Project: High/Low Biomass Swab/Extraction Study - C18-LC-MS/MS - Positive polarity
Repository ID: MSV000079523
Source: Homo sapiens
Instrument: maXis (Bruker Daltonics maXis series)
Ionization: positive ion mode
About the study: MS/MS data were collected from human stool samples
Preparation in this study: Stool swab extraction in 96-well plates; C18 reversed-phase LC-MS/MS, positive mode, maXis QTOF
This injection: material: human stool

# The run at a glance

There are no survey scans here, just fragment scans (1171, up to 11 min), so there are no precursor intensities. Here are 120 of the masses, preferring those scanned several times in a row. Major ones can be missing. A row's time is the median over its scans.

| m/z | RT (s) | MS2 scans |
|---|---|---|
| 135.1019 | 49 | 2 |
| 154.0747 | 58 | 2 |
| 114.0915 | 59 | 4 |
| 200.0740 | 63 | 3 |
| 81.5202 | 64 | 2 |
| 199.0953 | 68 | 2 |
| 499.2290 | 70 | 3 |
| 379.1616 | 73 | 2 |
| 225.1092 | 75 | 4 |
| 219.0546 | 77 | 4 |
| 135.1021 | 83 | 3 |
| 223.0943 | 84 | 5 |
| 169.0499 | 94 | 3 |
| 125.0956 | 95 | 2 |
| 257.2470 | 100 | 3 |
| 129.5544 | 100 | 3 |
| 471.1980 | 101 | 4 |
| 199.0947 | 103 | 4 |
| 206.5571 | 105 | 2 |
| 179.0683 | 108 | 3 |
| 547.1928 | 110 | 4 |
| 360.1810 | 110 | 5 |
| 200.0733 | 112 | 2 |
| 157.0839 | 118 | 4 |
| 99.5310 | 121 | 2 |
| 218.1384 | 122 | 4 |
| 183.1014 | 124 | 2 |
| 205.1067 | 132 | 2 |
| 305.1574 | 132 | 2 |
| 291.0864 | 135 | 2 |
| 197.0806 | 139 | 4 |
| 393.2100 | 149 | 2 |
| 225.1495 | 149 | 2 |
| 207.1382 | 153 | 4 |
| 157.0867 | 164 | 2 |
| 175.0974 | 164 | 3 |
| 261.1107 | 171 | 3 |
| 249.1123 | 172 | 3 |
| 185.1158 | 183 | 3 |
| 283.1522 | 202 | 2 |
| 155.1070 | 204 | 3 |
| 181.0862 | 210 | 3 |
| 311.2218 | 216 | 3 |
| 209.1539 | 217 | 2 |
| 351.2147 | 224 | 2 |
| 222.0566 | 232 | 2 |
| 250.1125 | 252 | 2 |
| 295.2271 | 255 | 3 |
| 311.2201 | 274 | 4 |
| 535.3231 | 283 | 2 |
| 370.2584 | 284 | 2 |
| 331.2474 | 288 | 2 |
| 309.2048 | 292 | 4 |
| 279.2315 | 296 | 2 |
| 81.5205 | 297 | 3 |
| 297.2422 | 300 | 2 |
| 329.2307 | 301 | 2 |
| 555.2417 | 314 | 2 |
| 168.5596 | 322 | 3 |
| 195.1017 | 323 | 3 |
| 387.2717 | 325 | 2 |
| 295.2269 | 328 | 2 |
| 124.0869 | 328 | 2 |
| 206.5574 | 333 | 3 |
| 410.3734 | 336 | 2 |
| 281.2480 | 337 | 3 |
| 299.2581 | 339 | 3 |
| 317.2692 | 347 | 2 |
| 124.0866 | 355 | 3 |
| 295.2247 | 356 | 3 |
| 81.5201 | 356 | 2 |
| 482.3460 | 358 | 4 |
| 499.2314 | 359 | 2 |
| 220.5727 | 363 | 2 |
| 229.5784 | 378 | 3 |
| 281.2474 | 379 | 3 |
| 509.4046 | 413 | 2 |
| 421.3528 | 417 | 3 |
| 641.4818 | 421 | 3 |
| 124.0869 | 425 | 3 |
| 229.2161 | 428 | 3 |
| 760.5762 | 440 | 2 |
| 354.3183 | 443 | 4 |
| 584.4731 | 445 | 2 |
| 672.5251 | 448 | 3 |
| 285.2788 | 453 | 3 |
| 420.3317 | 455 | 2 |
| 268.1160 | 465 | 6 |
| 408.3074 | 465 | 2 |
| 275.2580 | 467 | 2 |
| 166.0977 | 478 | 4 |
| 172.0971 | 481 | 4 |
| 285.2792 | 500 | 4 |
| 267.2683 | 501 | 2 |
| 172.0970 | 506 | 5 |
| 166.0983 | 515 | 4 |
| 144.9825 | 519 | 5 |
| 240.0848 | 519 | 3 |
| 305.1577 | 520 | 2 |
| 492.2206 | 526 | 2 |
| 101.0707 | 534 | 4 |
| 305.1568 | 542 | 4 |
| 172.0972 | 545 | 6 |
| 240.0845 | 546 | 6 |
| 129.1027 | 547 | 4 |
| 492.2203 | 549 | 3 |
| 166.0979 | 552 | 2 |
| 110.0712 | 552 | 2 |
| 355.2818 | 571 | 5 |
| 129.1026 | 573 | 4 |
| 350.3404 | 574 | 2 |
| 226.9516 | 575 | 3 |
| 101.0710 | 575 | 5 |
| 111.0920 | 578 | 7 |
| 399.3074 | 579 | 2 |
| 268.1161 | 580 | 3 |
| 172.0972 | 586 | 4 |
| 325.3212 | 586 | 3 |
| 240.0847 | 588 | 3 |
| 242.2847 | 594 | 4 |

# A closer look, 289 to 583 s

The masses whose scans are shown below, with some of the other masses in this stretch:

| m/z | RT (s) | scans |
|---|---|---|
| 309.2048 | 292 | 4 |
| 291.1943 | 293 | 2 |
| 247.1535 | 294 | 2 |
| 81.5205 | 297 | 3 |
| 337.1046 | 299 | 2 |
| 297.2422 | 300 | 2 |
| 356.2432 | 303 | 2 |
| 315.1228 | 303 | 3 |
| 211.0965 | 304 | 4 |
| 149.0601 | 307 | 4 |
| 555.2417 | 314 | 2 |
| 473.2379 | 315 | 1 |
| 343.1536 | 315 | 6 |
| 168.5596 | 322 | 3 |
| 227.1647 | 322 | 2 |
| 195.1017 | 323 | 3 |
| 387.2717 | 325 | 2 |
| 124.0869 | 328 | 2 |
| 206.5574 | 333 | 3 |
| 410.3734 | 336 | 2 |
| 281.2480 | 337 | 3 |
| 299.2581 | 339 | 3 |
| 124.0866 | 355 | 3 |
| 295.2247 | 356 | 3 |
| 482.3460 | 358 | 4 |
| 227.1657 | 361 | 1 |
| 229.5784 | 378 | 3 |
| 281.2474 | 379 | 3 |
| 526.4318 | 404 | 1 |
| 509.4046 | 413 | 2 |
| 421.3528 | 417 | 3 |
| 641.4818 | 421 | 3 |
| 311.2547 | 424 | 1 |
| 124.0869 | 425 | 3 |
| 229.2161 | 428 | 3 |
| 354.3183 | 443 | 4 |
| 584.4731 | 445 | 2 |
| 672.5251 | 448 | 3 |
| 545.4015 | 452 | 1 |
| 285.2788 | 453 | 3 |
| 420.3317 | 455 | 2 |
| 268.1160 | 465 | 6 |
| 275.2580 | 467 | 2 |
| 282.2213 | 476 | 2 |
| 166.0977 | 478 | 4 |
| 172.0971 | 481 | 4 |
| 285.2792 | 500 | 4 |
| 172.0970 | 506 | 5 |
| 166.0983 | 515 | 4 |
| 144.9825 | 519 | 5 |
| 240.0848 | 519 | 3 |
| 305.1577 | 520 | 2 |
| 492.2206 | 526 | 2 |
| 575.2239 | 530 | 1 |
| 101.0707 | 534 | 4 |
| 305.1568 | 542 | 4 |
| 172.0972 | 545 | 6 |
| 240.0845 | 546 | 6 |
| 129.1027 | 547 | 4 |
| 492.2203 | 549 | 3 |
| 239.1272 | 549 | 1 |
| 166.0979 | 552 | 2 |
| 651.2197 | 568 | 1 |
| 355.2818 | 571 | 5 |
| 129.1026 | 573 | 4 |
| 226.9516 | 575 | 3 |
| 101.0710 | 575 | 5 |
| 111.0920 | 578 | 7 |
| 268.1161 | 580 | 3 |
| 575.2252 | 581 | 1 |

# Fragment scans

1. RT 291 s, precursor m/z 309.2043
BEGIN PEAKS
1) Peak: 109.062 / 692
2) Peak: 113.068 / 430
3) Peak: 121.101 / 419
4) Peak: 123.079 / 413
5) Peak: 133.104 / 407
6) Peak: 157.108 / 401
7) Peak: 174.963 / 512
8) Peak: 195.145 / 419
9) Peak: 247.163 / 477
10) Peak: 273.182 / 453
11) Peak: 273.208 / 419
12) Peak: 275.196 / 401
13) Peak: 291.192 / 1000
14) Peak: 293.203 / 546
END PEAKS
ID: Ion formula probably C18H29O4+. This scan alone may not settle the call. Much of the strong signal is not assigned to this ion.

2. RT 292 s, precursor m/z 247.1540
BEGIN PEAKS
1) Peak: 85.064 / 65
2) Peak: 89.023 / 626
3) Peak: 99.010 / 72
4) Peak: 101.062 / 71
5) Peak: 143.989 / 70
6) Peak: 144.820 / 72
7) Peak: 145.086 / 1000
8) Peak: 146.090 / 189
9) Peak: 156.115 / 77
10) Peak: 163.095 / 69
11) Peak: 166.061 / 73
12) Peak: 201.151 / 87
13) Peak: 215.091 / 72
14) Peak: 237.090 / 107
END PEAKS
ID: Composition C12H23O5+; not identified further. This scan alone may not settle the call.
Ranked candidates for C12H22O5 [M+H]+:
- butyl 2-(2-butoxy-2-oxoethoxy)acetate, CCCCOC(=O)COCC(=O)OCCCC, p=24%
- dibutyl (s)-malate, CCCCOC(=O)CC(O)C(=O)OCCCC, p=10%
- not listed, p=66%
Peaks:
- 85.064: C5H9O+
- 89.023: C3H5O3+
- 145.086: C7H13O3+
- 163.095: C7H15O4+ loss of C5H8O

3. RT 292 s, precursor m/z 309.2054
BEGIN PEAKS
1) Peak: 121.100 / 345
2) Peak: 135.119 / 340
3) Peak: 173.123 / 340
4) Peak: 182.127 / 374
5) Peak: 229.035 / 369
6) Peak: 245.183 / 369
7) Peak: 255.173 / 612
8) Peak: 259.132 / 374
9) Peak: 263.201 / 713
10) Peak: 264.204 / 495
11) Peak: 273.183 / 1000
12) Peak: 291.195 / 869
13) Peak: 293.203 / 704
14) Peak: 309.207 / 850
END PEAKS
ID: Ion formula probably C18H29O4+. Much of the strong signal is not assigned to this ion.

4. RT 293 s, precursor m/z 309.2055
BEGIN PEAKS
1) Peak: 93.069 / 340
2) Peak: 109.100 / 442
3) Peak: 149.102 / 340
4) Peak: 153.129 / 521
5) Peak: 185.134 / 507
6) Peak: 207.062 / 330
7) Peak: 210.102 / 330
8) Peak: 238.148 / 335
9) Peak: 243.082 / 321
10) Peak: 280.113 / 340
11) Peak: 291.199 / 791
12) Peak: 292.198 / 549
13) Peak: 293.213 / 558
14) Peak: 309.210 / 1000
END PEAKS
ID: Ion formula probably C18H29O4+. This scan alone may not settle the call. Much of the strong signal is not assigned to this ion.

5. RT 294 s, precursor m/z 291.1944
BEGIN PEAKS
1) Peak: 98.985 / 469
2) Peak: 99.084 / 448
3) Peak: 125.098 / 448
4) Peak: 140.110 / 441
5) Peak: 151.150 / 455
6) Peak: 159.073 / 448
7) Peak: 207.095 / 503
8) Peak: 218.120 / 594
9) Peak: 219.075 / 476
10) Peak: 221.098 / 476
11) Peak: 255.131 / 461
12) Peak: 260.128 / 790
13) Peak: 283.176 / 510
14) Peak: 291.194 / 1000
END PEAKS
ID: Ion formula probably C18H27O3+. This scan alone may not settle the call. Much of the strong signal is not assigned to this ion.

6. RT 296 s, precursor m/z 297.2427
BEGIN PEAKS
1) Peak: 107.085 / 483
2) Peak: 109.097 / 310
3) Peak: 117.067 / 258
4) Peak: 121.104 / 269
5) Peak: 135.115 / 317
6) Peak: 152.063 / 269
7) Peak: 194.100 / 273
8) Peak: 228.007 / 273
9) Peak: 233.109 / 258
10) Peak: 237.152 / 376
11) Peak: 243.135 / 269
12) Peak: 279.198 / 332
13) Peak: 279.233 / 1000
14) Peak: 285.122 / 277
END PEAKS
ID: Composition C18H33O3+; not identified further. Much of the strong signal is not assigned to this ion.

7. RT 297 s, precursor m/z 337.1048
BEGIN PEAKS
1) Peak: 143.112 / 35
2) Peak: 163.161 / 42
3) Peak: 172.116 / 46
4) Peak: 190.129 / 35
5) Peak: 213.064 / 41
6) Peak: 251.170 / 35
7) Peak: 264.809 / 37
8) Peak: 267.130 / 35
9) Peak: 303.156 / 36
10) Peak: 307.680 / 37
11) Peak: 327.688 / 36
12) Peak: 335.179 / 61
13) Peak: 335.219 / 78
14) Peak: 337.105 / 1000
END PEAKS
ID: Ion formula probably C18H18NaO5+. Another ion of the same compound would help confirm this.

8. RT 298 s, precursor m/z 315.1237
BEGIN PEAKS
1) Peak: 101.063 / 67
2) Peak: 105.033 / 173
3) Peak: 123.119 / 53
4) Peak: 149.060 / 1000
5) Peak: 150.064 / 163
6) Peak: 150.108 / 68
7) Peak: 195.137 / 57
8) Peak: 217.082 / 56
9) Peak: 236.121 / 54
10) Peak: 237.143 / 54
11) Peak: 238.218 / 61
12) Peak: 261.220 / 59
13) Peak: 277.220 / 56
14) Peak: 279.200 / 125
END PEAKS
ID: Tentatively Diethylene glycol dibenzoate, O=C(OCCOCCOC(=O)c1ccccc1)c1ccccc1 (C18H18O5, [M+H]+).
Ranked candidates for C18H18O5 [M+H]+:
- Diethylene glycol dibenzoate, O=C(OCCOCCOC(=O)c1ccccc1)c1ccccc1, p=54%
- not listed, p=46%
Peaks:
- 105.033: C7H5O+
- 149.060: C9H9O2+

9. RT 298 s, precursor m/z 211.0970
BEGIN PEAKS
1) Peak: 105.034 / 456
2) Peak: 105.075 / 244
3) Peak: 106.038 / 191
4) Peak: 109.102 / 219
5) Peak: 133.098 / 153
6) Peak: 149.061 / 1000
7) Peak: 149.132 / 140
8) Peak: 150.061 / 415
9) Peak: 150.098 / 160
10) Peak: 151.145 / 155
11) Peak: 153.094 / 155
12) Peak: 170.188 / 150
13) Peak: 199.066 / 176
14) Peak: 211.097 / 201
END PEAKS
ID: Ion formula probably C11H15O4+. Much of the strong signal is not assigned to this ion.

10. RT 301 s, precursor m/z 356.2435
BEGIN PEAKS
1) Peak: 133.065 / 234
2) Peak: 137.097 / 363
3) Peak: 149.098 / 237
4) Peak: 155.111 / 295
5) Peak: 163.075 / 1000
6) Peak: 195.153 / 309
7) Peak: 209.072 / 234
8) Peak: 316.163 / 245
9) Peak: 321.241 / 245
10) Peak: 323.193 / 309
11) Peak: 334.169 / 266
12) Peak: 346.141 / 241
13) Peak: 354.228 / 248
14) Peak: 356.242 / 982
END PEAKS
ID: Ion formula probably C19H34NO5+. Much of the strong signal is not assigned to this ion.

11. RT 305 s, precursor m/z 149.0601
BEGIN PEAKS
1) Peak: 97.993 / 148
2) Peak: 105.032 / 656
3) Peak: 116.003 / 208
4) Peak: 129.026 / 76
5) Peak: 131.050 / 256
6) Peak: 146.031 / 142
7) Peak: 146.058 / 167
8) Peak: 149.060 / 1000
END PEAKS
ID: Likely formula C9H8O2 ([M+H]+, ion C9H9O2+).
Ranked candidates for C9H8O2 [M+H]+:
- Cinnamic acid, O=C(O)C=Cc1ccccc1, p=24%
- Vinyl benzoate, C=COC(=O)c1ccccc1, p=7%
- not listed, p=69%
Peaks:
- 105.032: C7H5O+ loss of C2H4O
- 131.050: C9H7O+ loss of H2O
- 149.060: precursor

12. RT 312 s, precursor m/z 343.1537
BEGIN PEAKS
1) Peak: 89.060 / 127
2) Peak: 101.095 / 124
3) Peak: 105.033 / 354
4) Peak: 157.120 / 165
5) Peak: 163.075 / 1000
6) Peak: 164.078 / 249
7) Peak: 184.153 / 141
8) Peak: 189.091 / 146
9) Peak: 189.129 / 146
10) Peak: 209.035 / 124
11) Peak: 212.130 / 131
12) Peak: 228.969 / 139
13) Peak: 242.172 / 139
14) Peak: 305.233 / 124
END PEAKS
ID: Ion formula probably C20H23O5+. Much of the strong signal is not assigned to this ion.

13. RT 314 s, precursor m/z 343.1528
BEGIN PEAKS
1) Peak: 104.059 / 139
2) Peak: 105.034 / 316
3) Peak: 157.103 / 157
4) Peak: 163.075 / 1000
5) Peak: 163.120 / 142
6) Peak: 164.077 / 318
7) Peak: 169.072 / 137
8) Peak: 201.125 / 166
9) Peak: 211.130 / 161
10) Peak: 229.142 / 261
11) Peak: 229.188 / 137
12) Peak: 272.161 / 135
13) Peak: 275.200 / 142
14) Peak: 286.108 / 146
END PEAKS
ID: Composition C20H23O5+; not identified further. This scan alone may not settle the call. Much of the strong signal is not assigned to this ion.

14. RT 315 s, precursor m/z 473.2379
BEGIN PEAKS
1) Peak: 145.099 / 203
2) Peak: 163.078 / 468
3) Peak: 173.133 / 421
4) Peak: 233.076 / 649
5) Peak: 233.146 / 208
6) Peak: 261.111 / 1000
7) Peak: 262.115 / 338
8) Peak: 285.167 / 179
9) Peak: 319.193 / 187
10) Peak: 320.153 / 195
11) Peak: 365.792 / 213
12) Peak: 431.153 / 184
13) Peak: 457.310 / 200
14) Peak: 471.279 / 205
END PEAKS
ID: No formula scored well. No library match.

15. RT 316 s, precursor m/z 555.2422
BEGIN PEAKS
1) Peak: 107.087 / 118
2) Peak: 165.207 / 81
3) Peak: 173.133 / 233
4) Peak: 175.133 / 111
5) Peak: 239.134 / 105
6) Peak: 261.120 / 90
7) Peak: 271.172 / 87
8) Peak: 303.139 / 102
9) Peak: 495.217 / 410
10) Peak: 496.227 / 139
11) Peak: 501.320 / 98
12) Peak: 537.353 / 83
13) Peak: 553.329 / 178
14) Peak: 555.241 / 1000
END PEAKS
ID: Ion formula probably C25H40NaO12+.
Peaks:
- 173.133: C13H17+
- 175.133: C9H19O3+
- 271.172: C18H23O2+
- 495.217: C23H36NaO10+ loss of C2H4O2
- 555.241: precursor

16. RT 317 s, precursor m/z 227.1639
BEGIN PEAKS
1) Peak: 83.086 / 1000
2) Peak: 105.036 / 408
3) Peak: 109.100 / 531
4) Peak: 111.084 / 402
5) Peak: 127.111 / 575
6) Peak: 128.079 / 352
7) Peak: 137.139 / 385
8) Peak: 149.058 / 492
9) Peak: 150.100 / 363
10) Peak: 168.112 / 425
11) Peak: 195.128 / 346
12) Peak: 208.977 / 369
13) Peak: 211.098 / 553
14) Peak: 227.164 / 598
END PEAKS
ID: Ion formula probably C13H23O3+. Much of the strong signal is not assigned to this ion.

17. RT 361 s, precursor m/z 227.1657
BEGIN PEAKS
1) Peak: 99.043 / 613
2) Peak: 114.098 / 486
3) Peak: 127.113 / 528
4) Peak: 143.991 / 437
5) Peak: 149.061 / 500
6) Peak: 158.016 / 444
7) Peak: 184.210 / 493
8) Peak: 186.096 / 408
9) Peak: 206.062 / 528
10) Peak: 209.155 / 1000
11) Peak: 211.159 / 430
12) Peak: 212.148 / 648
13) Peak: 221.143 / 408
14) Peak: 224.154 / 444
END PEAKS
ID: Ion formula probably C13H23O3+. Much of the strong signal is not assigned to this ion.

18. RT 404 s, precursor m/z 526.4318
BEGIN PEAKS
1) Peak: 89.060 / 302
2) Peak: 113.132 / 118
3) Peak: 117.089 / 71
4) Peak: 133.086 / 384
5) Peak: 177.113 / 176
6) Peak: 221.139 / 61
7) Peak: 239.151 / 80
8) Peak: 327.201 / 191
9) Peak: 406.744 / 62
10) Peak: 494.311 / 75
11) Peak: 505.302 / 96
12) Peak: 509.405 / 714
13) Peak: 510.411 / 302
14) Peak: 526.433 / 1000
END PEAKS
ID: Likely formula C27H56O8 ([M+NH4]+, ion C27H60NO8+).
Ranked candidates for C27H56O8 [M+NH4]+:
- CCCCCCCCCCCCCOCCOCCOCCOCCOCCOCCOCCO, p=22%
- CC(C)CCCCCCCCCCOCCOCCOCCOCCOCCOCCOCCO, p=16%
- not listed, p=62%
Peaks:
- 113.132: C8H17+
- 239.151: C10H23O6+
- 327.201: C14H31O8+
- 509.405: C27H57O8+ loss of NH3
- 526.433: precursor

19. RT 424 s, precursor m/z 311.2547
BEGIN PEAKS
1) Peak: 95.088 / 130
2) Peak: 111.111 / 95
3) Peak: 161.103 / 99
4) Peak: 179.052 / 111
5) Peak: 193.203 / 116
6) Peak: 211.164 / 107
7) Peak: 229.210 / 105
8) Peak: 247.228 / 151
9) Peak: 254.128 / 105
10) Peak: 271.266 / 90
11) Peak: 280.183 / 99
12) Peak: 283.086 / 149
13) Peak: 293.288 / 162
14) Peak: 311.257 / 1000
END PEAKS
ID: Composition C17H36NaO3+; not identified further. Another ion of the same compound would help confirm this.

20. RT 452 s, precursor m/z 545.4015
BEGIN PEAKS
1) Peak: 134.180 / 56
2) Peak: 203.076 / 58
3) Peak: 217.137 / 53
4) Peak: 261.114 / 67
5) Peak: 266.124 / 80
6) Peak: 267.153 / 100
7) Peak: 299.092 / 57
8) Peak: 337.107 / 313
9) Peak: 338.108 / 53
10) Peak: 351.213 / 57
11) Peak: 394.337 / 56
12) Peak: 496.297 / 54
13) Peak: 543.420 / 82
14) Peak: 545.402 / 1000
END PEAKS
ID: Ion formula probably C28H58NaO8+. Another ion of the same compound would help confirm this.

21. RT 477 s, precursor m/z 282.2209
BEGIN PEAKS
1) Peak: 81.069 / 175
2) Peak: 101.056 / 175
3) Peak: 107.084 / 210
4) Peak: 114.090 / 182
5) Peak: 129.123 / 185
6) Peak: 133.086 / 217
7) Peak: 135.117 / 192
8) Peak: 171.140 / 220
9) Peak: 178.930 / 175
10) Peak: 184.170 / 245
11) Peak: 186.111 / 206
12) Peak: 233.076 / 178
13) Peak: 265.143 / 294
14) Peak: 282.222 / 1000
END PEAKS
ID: Low-mass fragments fit 171.140 C10H19O2+. No formula scored well. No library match.

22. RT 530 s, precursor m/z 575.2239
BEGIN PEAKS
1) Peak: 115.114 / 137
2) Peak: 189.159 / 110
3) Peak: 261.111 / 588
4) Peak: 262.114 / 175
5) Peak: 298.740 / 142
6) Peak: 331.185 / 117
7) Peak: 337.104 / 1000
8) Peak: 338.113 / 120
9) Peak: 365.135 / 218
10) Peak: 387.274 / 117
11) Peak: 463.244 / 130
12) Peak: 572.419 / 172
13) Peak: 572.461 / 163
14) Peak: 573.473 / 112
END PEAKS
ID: No formula scored well. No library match.

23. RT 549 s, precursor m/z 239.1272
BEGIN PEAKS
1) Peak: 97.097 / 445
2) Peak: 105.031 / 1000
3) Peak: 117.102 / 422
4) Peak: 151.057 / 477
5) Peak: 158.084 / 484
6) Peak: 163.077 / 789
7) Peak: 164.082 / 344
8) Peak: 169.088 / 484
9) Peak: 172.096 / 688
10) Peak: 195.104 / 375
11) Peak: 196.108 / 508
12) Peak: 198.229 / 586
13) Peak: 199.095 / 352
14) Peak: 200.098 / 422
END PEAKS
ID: Low-mass fragments fit 117.102 C5H13N2O+. No formula scored well. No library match.

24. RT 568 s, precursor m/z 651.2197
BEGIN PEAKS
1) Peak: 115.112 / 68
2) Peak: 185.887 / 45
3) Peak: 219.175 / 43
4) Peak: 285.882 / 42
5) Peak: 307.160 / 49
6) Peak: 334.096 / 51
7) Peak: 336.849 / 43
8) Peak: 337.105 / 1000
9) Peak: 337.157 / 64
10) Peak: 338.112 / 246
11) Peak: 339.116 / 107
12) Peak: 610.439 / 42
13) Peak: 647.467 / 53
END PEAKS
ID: [2M+Na]+ of C18H18O5, probably Diethylene glycol dibenzoate, O=C(OCCOCCOC(=O)c1ccccc1)c1ccccc1. Another ion of the same compound would help confirm this.
Peaks:
- 115.112: C7H15O+
- 219.175: C15H23O+

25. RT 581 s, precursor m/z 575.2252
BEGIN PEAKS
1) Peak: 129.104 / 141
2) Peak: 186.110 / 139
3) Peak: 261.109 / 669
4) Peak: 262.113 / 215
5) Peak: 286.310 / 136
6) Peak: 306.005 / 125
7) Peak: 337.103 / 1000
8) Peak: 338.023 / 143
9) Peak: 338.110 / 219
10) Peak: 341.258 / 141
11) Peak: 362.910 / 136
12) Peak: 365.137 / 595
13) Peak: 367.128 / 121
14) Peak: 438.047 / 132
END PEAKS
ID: Low-mass fragments fit 129.104 C6H13N2O+. No formula scored well. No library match.

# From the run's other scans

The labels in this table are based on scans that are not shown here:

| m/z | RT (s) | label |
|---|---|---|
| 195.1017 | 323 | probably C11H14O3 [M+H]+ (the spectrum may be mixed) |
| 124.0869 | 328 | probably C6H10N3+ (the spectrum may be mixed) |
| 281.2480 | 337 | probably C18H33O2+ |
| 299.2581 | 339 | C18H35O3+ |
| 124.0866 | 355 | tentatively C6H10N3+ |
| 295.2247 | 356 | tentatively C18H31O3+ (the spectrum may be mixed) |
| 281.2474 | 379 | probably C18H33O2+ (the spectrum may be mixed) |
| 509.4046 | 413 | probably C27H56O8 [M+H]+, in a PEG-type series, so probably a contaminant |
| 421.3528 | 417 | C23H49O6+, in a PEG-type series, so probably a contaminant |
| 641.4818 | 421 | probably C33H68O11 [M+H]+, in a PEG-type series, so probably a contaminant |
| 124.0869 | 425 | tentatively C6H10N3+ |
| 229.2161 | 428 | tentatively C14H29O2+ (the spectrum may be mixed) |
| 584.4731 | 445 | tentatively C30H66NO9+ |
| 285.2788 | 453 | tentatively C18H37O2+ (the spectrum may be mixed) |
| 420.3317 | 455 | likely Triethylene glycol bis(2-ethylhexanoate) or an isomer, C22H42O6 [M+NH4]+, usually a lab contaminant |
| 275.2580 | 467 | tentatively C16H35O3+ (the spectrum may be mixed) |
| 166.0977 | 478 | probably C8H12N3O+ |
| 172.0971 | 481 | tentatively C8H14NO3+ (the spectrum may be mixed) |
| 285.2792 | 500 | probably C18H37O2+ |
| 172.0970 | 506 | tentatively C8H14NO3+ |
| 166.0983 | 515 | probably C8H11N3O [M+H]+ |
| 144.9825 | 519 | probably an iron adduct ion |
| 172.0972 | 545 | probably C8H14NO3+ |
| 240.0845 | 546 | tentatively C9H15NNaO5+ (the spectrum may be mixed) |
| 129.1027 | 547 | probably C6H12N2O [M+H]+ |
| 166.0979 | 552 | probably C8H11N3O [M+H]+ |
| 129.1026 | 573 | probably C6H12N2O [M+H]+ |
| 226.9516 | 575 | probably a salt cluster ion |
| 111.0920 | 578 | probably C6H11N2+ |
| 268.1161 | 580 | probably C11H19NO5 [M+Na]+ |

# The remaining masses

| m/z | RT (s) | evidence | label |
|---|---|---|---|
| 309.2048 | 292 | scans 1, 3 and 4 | tentatively C18H29O4+ (the spectrum may be mixed) |
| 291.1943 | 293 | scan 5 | tentatively C18H27O3+ (the spectrum may be mixed) |
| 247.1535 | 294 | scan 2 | probably C12H23O5+ |
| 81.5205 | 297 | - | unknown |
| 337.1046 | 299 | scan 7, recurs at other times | tentatively C18H18NaO5+ (perhaps background, or a peak's tail) |
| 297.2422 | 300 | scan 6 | probably C18H33O3+ (the spectrum may be mixed) |
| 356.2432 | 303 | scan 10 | tentatively C19H34NO5+ (the spectrum may be mixed) |
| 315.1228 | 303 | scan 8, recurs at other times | tentatively Diethylene glycol dibenzoate, C18H18O5 [M+H]+, usually a lab contaminant (perhaps background, or a peak's tail) |
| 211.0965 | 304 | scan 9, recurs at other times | tentatively C11H15O4+ (the spectrum may be mixed) (perhaps background, or a peak's tail) |
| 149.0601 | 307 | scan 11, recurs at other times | probably C9H8O2 [M+H]+ (perhaps background, or a peak's tail) |
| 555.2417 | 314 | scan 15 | tentatively C25H40NaO12+ |
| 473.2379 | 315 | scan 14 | unknown |
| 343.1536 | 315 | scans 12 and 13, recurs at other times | tentatively C20H23O5+ (the spectrum may be mixed) (perhaps background, or a peak's tail) |
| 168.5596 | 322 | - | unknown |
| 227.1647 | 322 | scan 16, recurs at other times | tentatively C13H23O3+ (the spectrum may be mixed) (perhaps background, or a peak's tail) |
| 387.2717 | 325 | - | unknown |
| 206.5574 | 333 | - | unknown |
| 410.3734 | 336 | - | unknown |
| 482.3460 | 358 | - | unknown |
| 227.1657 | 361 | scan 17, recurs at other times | tentatively C13H23O3+ (the spectrum may be mixed) (perhaps background, or a peak's tail) |
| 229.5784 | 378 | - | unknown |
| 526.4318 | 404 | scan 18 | probably C27H56O8 [M+NH4]+ |
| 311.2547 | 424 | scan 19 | probably C17H36NaO3+ |
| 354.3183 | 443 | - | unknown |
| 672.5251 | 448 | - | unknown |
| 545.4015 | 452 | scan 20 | tentatively C28H58NaO8+ |
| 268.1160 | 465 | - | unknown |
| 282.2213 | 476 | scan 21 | unknown |
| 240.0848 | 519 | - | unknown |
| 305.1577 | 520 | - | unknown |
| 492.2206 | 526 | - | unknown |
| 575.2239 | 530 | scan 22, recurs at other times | unknown (perhaps background, or a peak's tail) |
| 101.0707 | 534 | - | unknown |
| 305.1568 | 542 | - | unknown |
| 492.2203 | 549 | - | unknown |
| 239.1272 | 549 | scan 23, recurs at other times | unknown (perhaps background, or a peak's tail) |
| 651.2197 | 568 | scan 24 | likely Diethylene glycol dibenzoate, C18H18O5 [2M+Na]+, usually a lab contaminant |
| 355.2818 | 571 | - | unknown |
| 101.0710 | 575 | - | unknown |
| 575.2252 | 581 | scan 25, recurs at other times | unknown (perhaps background, or a peak's tail) |